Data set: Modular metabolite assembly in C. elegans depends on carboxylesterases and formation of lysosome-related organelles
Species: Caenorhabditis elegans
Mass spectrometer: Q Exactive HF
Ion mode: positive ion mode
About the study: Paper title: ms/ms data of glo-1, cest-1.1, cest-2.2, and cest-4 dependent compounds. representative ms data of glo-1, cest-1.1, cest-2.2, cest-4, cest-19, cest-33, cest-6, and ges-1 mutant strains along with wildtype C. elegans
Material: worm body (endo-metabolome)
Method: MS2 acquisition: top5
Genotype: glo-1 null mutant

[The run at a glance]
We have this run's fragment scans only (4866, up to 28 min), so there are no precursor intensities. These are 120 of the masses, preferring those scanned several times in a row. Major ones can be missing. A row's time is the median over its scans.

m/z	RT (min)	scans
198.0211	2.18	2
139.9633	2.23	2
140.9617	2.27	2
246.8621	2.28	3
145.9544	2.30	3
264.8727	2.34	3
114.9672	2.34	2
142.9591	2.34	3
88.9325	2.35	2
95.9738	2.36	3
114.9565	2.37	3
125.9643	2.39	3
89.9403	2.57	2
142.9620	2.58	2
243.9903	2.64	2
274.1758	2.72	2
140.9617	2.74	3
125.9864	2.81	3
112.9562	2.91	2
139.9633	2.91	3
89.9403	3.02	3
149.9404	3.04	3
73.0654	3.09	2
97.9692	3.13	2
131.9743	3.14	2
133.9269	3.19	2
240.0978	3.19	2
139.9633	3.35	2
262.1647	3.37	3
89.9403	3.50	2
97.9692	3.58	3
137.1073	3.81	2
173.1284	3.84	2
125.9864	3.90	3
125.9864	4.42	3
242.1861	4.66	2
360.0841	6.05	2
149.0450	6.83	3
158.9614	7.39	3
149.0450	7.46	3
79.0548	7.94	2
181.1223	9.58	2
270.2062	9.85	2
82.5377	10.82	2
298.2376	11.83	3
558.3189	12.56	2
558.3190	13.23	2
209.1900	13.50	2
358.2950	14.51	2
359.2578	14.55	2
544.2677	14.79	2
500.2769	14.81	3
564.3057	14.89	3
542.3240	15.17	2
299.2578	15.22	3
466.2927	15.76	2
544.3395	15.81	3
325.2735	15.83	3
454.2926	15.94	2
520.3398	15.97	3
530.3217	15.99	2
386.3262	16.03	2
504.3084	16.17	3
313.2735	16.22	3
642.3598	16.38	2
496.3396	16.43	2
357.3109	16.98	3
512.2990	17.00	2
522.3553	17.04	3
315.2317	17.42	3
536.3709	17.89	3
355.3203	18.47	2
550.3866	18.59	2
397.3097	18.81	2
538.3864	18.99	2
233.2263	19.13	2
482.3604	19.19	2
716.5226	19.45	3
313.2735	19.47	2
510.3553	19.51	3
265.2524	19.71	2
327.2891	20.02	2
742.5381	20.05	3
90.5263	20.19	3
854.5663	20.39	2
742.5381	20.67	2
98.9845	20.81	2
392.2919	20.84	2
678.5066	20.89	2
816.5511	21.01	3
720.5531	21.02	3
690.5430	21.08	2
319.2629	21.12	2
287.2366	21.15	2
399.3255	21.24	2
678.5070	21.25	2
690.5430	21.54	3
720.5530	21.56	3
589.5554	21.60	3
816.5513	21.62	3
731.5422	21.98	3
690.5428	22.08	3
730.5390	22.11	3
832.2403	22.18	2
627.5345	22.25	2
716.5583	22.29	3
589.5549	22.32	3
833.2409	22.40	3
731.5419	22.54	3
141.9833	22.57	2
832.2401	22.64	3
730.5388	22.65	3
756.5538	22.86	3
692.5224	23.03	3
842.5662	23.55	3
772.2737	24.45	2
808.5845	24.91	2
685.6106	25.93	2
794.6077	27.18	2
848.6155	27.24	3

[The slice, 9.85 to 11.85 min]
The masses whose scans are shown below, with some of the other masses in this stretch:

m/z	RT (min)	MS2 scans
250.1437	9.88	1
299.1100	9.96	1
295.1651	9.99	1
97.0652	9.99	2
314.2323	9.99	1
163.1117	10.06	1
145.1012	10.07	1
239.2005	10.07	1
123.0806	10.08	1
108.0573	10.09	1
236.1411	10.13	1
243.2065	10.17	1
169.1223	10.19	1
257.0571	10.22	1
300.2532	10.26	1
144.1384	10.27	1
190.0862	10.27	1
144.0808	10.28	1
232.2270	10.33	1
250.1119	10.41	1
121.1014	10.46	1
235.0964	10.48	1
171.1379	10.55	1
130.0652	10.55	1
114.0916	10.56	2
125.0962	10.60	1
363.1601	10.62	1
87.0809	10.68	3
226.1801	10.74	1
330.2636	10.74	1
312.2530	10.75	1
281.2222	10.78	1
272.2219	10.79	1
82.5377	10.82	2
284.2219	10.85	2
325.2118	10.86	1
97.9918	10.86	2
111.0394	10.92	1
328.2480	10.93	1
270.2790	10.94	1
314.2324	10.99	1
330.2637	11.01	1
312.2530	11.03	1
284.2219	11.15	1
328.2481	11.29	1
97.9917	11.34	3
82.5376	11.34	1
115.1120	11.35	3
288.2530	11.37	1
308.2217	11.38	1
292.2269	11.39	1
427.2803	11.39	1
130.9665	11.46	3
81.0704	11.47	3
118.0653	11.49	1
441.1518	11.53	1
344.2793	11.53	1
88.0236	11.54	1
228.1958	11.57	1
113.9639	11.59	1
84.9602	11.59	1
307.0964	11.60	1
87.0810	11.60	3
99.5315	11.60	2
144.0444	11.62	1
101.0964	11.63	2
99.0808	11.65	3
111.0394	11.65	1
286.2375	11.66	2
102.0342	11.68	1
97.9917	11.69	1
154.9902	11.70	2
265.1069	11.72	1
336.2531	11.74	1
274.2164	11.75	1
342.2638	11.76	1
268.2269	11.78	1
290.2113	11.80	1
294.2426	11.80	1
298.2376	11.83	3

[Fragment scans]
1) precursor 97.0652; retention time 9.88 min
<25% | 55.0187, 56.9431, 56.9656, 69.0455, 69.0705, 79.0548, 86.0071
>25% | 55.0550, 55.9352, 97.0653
Ion formula probably C6H9O+.
Peak assignments:
  m/z 55.0187 C3H3O+ loss of C3H6
  m/z 55.0550 C4H7+ loss of C2H2O
  m/z 69.0705 C5H9+ loss of CO
  m/z 79.0548 C6H7+ loss of H2O
  m/z 97.0653 precursor

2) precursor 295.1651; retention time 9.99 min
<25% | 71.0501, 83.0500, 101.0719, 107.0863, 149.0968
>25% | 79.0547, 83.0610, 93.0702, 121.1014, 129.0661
C15H23N2O4+; most likely C15H22N2O4 as [M+H]+. No structure assigned. Class: Carboxylic acids and derivatives.
Peak assignments:
  m/z 71.0501 C4H7O+
  m/z 79.0547 C6H7+
  m/z 83.0500 C5H7O+
  m/z 83.0610 C4H7N2+
  m/z 93.0702 C7H9+
  m/z 101.0719 C4H9N2O+ loss of C11H14O3
  m/z 107.0863 C8H11+ loss of C7H12N2O4
  m/z 121.1014 C9H13+ loss of C6H10N2O4
  m/z 129.0661 C5H9N2O2+ loss of C10H14O2
  m/z 149.0968 C10H13O+ loss of C5H10N2O3

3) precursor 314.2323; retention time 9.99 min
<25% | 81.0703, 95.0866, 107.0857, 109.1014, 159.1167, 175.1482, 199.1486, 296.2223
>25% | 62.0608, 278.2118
The ion is C17H32NO4+.
Peak assignments:
  m/z 62.0608 C2H8NO+
  m/z 81.0703 C6H9+
  m/z 95.0866 C7H11+
  m/z 107.0857 C8H11+
  m/z 109.1014 C8H13+
  m/z 159.1167 C12H15+
  m/z 199.1486 C15H19+
  m/z 278.2118 C17H28NO2+ loss of 2 H2O
  m/z 296.2223 C17H30NO3+ loss of H2O

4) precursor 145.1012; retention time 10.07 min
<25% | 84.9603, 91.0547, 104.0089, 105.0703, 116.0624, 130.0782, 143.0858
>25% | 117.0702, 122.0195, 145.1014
The ion is C11H13+.
Peak assignments:
  m/z 91.0547 C7H7+ loss of C4H6
  m/z 105.0703 C8H9+ loss of C3H4
  m/z 117.0702 C9H9+ loss of C2H4
  m/z 130.0782 C10H10+•
  m/z 145.1014 precursor
Ranked candidates for C11H14O [M+H-H2O]+:
  4-methyl-1,2,3,4-tetrahydronaphthalen-1-ol, CC1CCC(O)c2ccccc21: 7%
  1-methyl-3,4-dihydro-2H-naphthalen-1-ol, CC1(O)CCCc2ccccc21: 7%
  2,2-dimethyl-1,3-dihydroinden-1-ol, CC1(C)Cc2ccccc2C1O: 3%
  none of these: 83%

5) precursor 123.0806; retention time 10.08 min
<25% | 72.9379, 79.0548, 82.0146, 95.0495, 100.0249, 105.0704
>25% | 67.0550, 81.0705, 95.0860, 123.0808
The ion is C8H11O+.
Peak assignments:
  m/z 67.0550 C5H7+ loss of C3H4O
  m/z 79.0548 C6H7+ loss of C2H4O
  m/z 81.0705 C6H9+ loss of C2H2O
  m/z 95.0495 C6H7O+ loss of C2H4
  m/z 95.0860 C7H11+ loss of CO
  m/z 105.0704 C8H9+ loss of H2O
  m/z 123.0808 precursor

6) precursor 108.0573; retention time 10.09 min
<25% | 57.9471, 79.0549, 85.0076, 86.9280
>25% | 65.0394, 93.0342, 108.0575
By mass alone: 93.0342 C6H5O+, 79.0549 C6H7+.

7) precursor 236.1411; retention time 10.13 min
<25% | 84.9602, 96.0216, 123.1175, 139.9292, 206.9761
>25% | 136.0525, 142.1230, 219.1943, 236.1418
By mass alone: 142.1230 C8H16NO+, 123.1175 C9H15+. Ranked ion formulas (unconfirmed): C11H23ClNO2+, score 0.09.

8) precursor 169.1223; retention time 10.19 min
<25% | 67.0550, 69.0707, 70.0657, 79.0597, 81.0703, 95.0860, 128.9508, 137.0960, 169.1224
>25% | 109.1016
The ion is C10H17O2+.
Peak assignments:
  m/z 67.0550 C5H7+ loss of C5H10O2
  m/z 95.0860 C7H11+ loss of C3H6O2
  m/z 109.1016 C8H13+ loss of C2H4O2
  m/z 137.0960 C9H13O+ loss of CH4O
  m/z 169.1224 precursor

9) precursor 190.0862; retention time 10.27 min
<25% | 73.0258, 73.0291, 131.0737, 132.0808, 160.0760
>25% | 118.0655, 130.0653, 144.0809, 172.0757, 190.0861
C11H12NO2+; most likely C11H11NO2 as [M+H]+. No structure assigned. Class: Indoles and derivatives.
Peak assignments:
  m/z 73.0291 C3H5O2+ loss of C8H7N
  m/z 118.0655 C8H8N+ loss of C3H4O2
  m/z 130.0653 C9H8N+ loss of C2H4O2
  m/z 144.0809 C10H10N+ loss of CH2O2
  m/z 160.0760 C10H10NO+ loss of CH2O
  m/z 172.0757 C11H10NO+ loss of H2O
  m/z 190.0861 precursor
Ranked candidates for C11H11NO2 [M+H]+:
  2-hydroxy-3-(1H-indol-3-yl)propanal, O=CC(O)Cc1c[nH]c2ccccc12: 13%
  2-hydroxy-3-(1H-indol-2-yl)propanal, O=CC(O)Cc1cc2ccccc2[nH]1: 5%
  none of these: 82%

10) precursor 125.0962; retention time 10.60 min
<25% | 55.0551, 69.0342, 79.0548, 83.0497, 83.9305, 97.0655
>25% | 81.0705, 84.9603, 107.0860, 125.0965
The ion is C8H13O+.
Peak assignments:
  m/z 55.0551 C4H7+ loss of C4H6O
  m/z 69.0342 C4H5O+ loss of C4H8
  m/z 79.0548 C6H7+ loss of C2H6O
  m/z 81.0705 C6H9+ loss of C2H4O
  m/z 83.0497 C5H7O+ loss of C3H6
  m/z 97.0655 C6H9O+ loss of C2H4
  m/z 107.0860 C8H11+ loss of H2O
  m/z 125.0965 precursor

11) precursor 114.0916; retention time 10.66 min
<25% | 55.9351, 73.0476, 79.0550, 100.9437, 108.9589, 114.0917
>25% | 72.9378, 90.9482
Ion formula probably C6H12NO+. Much of the strong signal is not assigned to this ion.

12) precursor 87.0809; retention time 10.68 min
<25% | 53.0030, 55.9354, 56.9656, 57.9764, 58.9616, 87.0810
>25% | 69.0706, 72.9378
Precursor loses H2O to 69.0706. By mass alone: 69.0706 C5H9+.

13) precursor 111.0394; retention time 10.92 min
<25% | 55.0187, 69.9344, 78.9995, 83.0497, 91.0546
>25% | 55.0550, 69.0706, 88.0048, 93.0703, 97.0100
Unknown.

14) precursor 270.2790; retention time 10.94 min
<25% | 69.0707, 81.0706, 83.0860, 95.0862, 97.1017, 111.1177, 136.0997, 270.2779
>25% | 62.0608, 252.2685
C17H36NO+; most likely C17H35NO as [M+H]+. No structure assigned.

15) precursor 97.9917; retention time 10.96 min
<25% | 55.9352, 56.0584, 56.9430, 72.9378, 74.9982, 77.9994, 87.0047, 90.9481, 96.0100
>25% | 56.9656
Reads as inorganic or metal-containing ion.

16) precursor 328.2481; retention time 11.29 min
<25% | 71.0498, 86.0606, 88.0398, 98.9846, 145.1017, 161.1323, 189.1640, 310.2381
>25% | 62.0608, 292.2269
A weak lead: NAE 16:2;O2, C18H33NO4, [M+H]+.
Peak assignments:
  m/z 62.0608 C2H8NO+
  m/z 71.0498 C4H7O+
  m/z 86.0606 C4H8NO+
  m/z 88.0398 C3H6NO2+
  m/z 145.1017 C11H13+
  m/z 161.1323 C12H17+
  m/z 310.2381 C18H32NO3+ loss of H2O

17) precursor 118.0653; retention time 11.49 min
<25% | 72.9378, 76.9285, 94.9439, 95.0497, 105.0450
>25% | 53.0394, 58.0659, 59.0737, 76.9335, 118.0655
The ion is C8H8N+.

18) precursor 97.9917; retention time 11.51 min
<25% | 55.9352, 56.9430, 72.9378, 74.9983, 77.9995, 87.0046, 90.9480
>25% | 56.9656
Reads as inorganic or metal-containing ion.

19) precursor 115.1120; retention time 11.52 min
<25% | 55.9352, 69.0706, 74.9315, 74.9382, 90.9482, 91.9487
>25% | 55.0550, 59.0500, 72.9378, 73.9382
C7H15O+; most likely C7H14O as [M+H]+. No structure assigned.
Peak assignments:
  m/z 55.0550 C4H7+ loss of C3H8O
  m/z 59.0500 C3H7O+ loss of C4H8
  m/z 69.0706 C5H9+ loss of C2H6O
Ranked candidates for C7H14O [M+H]+:
  5-Methyl-2-hexanone, CC(=O)CCC(C)C: 20%
  Heptanal, CCCCCCC=O: 9%
  4-methyl-2-hexanone, CCC(C)CC(C)=O: 6%
  3-Heptanone, CCCCC(=O)CC: 5%
  5-Methylhexan-3-one, CCC(=O)CC(C)C: 3%
  none of these: 57%

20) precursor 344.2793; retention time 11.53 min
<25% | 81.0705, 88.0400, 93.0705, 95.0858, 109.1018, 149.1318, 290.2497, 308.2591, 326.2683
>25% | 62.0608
The ion is C19H38NO4+.
Peak assignments:
  m/z 62.0608 C2H8NO+
  m/z 81.0705 C6H9+
  m/z 88.0400 C3H6NO2+
  m/z 93.0705 C7H9+
  m/z 95.0858 C7H11+
  m/z 109.1018 C8H13+
  m/z 290.2497 C19H32NO+ loss of 3 H2O
  m/z 308.2591 C19H34NO2+ loss of 2 H2O

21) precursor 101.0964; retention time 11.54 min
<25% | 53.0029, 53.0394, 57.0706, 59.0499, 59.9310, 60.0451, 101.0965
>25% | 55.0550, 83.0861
C6H13O+; most likely C6H12O as [M+H]+. No structure assigned.
Peak assignments:
  m/z 55.0550 C4H7+ loss of C2H6O
  m/z 59.0499 C3H7O+ loss of C3H6
  m/z 83.0861 C6H11+ loss of H2O
  m/z 101.0965 precursor

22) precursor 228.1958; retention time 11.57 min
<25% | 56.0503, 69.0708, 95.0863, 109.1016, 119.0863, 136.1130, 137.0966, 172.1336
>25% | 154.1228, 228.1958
C13H26NO2+; most likely C13H25NO2 as [M+H]+. No structure assigned. Class: Carboxylic acids and derivatives.
Peak assignments:
  m/z 56.0503 C3H6N+ loss of C10H20O2
  m/z 69.0708 C5H9+ loss of C8H17NO2
  m/z 95.0863 C7H11+ loss of C6H15NO2
  m/z 109.1016 C8H13+ loss of C5H13NO2
  m/z 119.0863 C9H11+
  m/z 154.1228 C9H16NO+ loss of C4H10O
  m/z 172.1336 C9H18NO2+ loss of C4H8
  m/z 228.1958 precursor

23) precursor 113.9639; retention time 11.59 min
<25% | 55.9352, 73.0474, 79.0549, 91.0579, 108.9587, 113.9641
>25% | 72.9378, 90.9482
Likely iron adduct ion: FeC2H4NO+.

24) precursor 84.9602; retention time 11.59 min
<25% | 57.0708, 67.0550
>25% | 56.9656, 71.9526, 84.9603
Reads as inorganic or metal-containing ion.

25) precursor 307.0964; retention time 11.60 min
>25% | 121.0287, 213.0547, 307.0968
C19H15O4+; most likely C19H14O4 as [M+H]+. No structure assigned.
Peak assignments:
  m/z 121.0287 C7H5O2+ loss of C12H10O2
  m/z 213.0547 C13H9O3+ loss of C6H6O
  m/z 307.0968 precursor
Ranked candidates for C19H14O4 [M+H]+:
  O=C(c1ccc(O)cc1)c1ccc(O)cc1-c1ccc(O)cc1: 12%
  none of these: 88%

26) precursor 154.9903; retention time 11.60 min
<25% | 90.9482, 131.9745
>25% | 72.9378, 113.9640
Reads as inorganic or metal-containing ion.

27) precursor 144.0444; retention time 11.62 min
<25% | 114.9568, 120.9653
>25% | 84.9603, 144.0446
The ion is C9H6NO+. This scan alone may not settle the call.

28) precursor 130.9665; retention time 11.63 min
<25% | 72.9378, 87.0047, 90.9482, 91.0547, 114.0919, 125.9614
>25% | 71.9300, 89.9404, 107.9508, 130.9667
Reads as inorganic or metal-containing ion.

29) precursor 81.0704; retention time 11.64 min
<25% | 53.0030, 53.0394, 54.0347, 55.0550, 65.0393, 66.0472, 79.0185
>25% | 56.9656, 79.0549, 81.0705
Precursor loses C2H4 to 53.0394. By mass alone: 79.0549 C6H7+.

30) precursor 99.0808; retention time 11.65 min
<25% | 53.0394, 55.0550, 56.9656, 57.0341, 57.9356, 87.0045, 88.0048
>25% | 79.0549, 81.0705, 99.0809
C6H11O+; most likely C6H10O as [M+H]+. No structure assigned.
Peak assignments:
  m/z 53.0394 C4H5+ loss of C2H6O
  m/z 55.0550 C4H7+ loss of C2H4O
  m/z 57.0341 C3H5O+ loss of C3H6
  m/z 81.0705 C6H9+ loss of H2O
  m/z 99.0809 precursor
Ranked candidates for C6H10O [M+H]+:
  Cyclohexanone, O=C1CCCCC1: 10%
  none of these: 90%

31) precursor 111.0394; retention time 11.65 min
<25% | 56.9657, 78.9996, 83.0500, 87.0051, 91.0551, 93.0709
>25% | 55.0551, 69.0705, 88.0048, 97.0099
Unassigned.

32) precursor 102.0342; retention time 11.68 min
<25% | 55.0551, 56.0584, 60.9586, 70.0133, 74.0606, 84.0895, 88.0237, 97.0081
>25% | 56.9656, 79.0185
Ion formula probably C7H4N+. Another ion of the same compound would help confirm this. Much of the strong signal is not assigned to this ion.

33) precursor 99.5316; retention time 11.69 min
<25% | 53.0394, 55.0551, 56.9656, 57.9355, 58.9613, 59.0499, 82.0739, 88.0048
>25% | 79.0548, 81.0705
Not annotated.

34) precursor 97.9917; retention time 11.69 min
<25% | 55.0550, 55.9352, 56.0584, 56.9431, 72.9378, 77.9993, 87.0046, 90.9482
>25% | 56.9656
Reads as inorganic or metal-containing ion.

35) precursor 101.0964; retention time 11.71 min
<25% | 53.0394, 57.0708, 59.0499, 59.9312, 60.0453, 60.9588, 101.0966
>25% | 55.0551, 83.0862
C6H13O+; most likely C6H12O as [M+H]+. No structure assigned.
Peak assignments:
  m/z 55.0551 C4H7+ loss of C2H6O
  m/z 59.0499 C3H7O+ loss of C3H6
  m/z 83.0862 C6H11+ loss of H2O
  m/z 101.0966 precursor

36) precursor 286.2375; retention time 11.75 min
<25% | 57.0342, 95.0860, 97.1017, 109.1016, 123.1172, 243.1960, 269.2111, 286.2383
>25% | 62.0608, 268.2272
C16H32NO3+; most likely C16H31NO3 as [M+H]+. No structure assigned. Class: Organonitrogen compounds.
Peak assignments:
  m/z 57.0342 C3H5O+
  m/z 62.0608 C2H8NO+
  m/z 95.0860 C7H11+ loss of C9H21NO3
  m/z 97.1017 C7H13+ loss of C9H19NO3
  m/z 109.1016 C8H13+ loss of C8H19NO3
  m/z 243.1960 C14H27O3+ loss of C2H5N
  m/z 286.2383 precursor

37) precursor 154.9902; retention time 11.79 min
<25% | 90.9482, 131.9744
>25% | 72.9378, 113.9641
Reads as inorganic or metal-containing ion.

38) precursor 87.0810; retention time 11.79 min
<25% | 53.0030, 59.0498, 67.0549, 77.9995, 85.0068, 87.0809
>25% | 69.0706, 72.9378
Precursor loses H2O to 69.0706. By mass alone: 69.0706 C5H9+.

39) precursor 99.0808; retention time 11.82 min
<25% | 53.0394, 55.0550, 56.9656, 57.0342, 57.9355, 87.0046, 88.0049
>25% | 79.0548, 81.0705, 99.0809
C6H11O+; most likely C6H10O as [M+H]+. No structure assigned.
Peak assignments:
  m/z 53.0394 C4H5+ loss of C2H6O
  m/z 55.0550 C4H7+ loss of C2H4O
  m/z 57.0342 C3H5O+ loss of C3H6
  m/z 81.0705 C6H9+ loss of H2O
  m/z 99.0809 precursor
Ranked candidates for C6H10O [M+H]+:
  Cyclohexanone, O=C1CCCCC1: 10%
  none of these: 90%

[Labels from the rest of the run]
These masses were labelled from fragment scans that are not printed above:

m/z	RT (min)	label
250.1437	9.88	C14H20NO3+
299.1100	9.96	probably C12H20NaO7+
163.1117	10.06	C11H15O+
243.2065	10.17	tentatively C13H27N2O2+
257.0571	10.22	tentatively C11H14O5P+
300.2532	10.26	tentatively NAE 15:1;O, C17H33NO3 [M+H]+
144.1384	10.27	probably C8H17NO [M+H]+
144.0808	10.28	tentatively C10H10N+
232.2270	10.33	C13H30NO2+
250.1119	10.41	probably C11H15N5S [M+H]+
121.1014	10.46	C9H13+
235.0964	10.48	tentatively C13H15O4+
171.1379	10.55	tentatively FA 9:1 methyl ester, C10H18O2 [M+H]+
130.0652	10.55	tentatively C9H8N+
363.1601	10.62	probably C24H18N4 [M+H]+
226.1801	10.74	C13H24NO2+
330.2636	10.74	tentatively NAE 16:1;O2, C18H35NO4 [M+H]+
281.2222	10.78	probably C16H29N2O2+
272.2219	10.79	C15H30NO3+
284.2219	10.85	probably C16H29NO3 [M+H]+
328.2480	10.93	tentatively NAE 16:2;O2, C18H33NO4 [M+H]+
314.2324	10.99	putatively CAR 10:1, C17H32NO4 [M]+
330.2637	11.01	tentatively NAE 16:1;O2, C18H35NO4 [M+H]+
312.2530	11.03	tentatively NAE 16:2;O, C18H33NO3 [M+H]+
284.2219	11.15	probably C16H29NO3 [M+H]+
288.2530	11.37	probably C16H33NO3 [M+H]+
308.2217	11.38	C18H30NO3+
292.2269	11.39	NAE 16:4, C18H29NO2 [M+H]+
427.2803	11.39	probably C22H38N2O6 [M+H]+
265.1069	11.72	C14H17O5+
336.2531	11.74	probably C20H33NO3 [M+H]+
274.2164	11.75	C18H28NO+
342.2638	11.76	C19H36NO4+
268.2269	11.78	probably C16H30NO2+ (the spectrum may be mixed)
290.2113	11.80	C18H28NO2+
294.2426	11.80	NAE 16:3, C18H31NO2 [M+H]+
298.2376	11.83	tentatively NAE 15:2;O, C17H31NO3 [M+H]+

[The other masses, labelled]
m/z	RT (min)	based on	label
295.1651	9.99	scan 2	probably C15H22N2O4 [M+H]+
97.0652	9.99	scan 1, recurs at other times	tentatively C6H9O+ (perhaps background, or a peak's tail)
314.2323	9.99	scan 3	C17H32NO4+
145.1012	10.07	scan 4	C11H13+
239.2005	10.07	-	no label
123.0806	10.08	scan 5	C8H11O+
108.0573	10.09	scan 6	no label
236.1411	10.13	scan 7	no label
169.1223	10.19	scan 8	C10H17O2+
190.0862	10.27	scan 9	probably C11H11NO2 [M+H]+
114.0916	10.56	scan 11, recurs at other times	tentatively C6H12NO+ (the spectrum may be mixed) (perhaps background, or a peak's tail)
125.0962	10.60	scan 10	C8H13O+
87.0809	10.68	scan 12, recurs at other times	no label (perhaps background, or a peak's tail)
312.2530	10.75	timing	probably [M+H-H2O]+ of the molecule that gives 330.2636 (tentatively NAE 16:1;O2)
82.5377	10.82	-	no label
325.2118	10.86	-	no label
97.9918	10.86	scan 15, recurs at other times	probably an inorganic or metal-containing ion (perhaps background, or a peak's tail)
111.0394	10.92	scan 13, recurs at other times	no label (perhaps background, or a peak's tail)
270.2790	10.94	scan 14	probably C17H35NO [M+H]+
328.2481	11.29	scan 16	tentatively NAE 16:2;O2, C18H33NO4 [M+H]+
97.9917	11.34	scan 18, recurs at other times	probably an inorganic or metal-containing ion (perhaps background, or a peak's tail)
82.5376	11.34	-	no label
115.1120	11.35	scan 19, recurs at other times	probably C7H14O [M+H]+ (perhaps background, or a peak's tail)
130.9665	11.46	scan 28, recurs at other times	probably an inorganic or metal-containing ion (perhaps background, or a peak's tail)
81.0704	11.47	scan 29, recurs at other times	no label (perhaps background, or a peak's tail)
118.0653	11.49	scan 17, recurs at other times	probably C8H8N+ (perhaps background, or a peak's tail)
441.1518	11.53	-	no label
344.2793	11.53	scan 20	C19H38NO4+
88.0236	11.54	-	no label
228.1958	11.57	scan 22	probably C13H25NO2 [M+H]+
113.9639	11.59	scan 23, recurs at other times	probably an iron adduct ion (perhaps background, or a peak's tail)
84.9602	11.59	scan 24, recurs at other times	probably an inorganic or metal-containing ion (perhaps background, or a peak's tail)
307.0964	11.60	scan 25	probably C19H14O4 [M+H]+
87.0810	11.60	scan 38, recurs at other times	no label (perhaps background, or a peak's tail)
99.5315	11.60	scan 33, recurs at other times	no label (perhaps background, or a peak's tail)
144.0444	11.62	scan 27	probably C9H6NO+
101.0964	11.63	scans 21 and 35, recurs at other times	probably C6H12O [M+H]+ (perhaps background, or a peak's tail)
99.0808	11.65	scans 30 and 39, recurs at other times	probably C6H10O [M+H]+ (perhaps background, or a peak's tail)
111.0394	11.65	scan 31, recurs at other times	no label (perhaps background, or a peak's tail)
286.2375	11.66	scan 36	probably C16H31NO3 [M+H]+
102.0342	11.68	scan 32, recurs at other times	tentatively C7H4N+ (the spectrum may be mixed) (perhaps background, or a peak's tail)
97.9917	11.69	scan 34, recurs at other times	probably an inorganic or metal-containing ion (perhaps background, or a peak's tail)
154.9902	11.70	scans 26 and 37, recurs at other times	probably an inorganic or metal-containing ion (perhaps background, or a peak's tail)

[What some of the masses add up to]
- At 10.74 min, 2 masses probably come from one molecule, tentatively NAE 16:1;O2 (C18H35NO4): 330.2636 [M+H]+ and 312.2530 [M+H-H2O]+.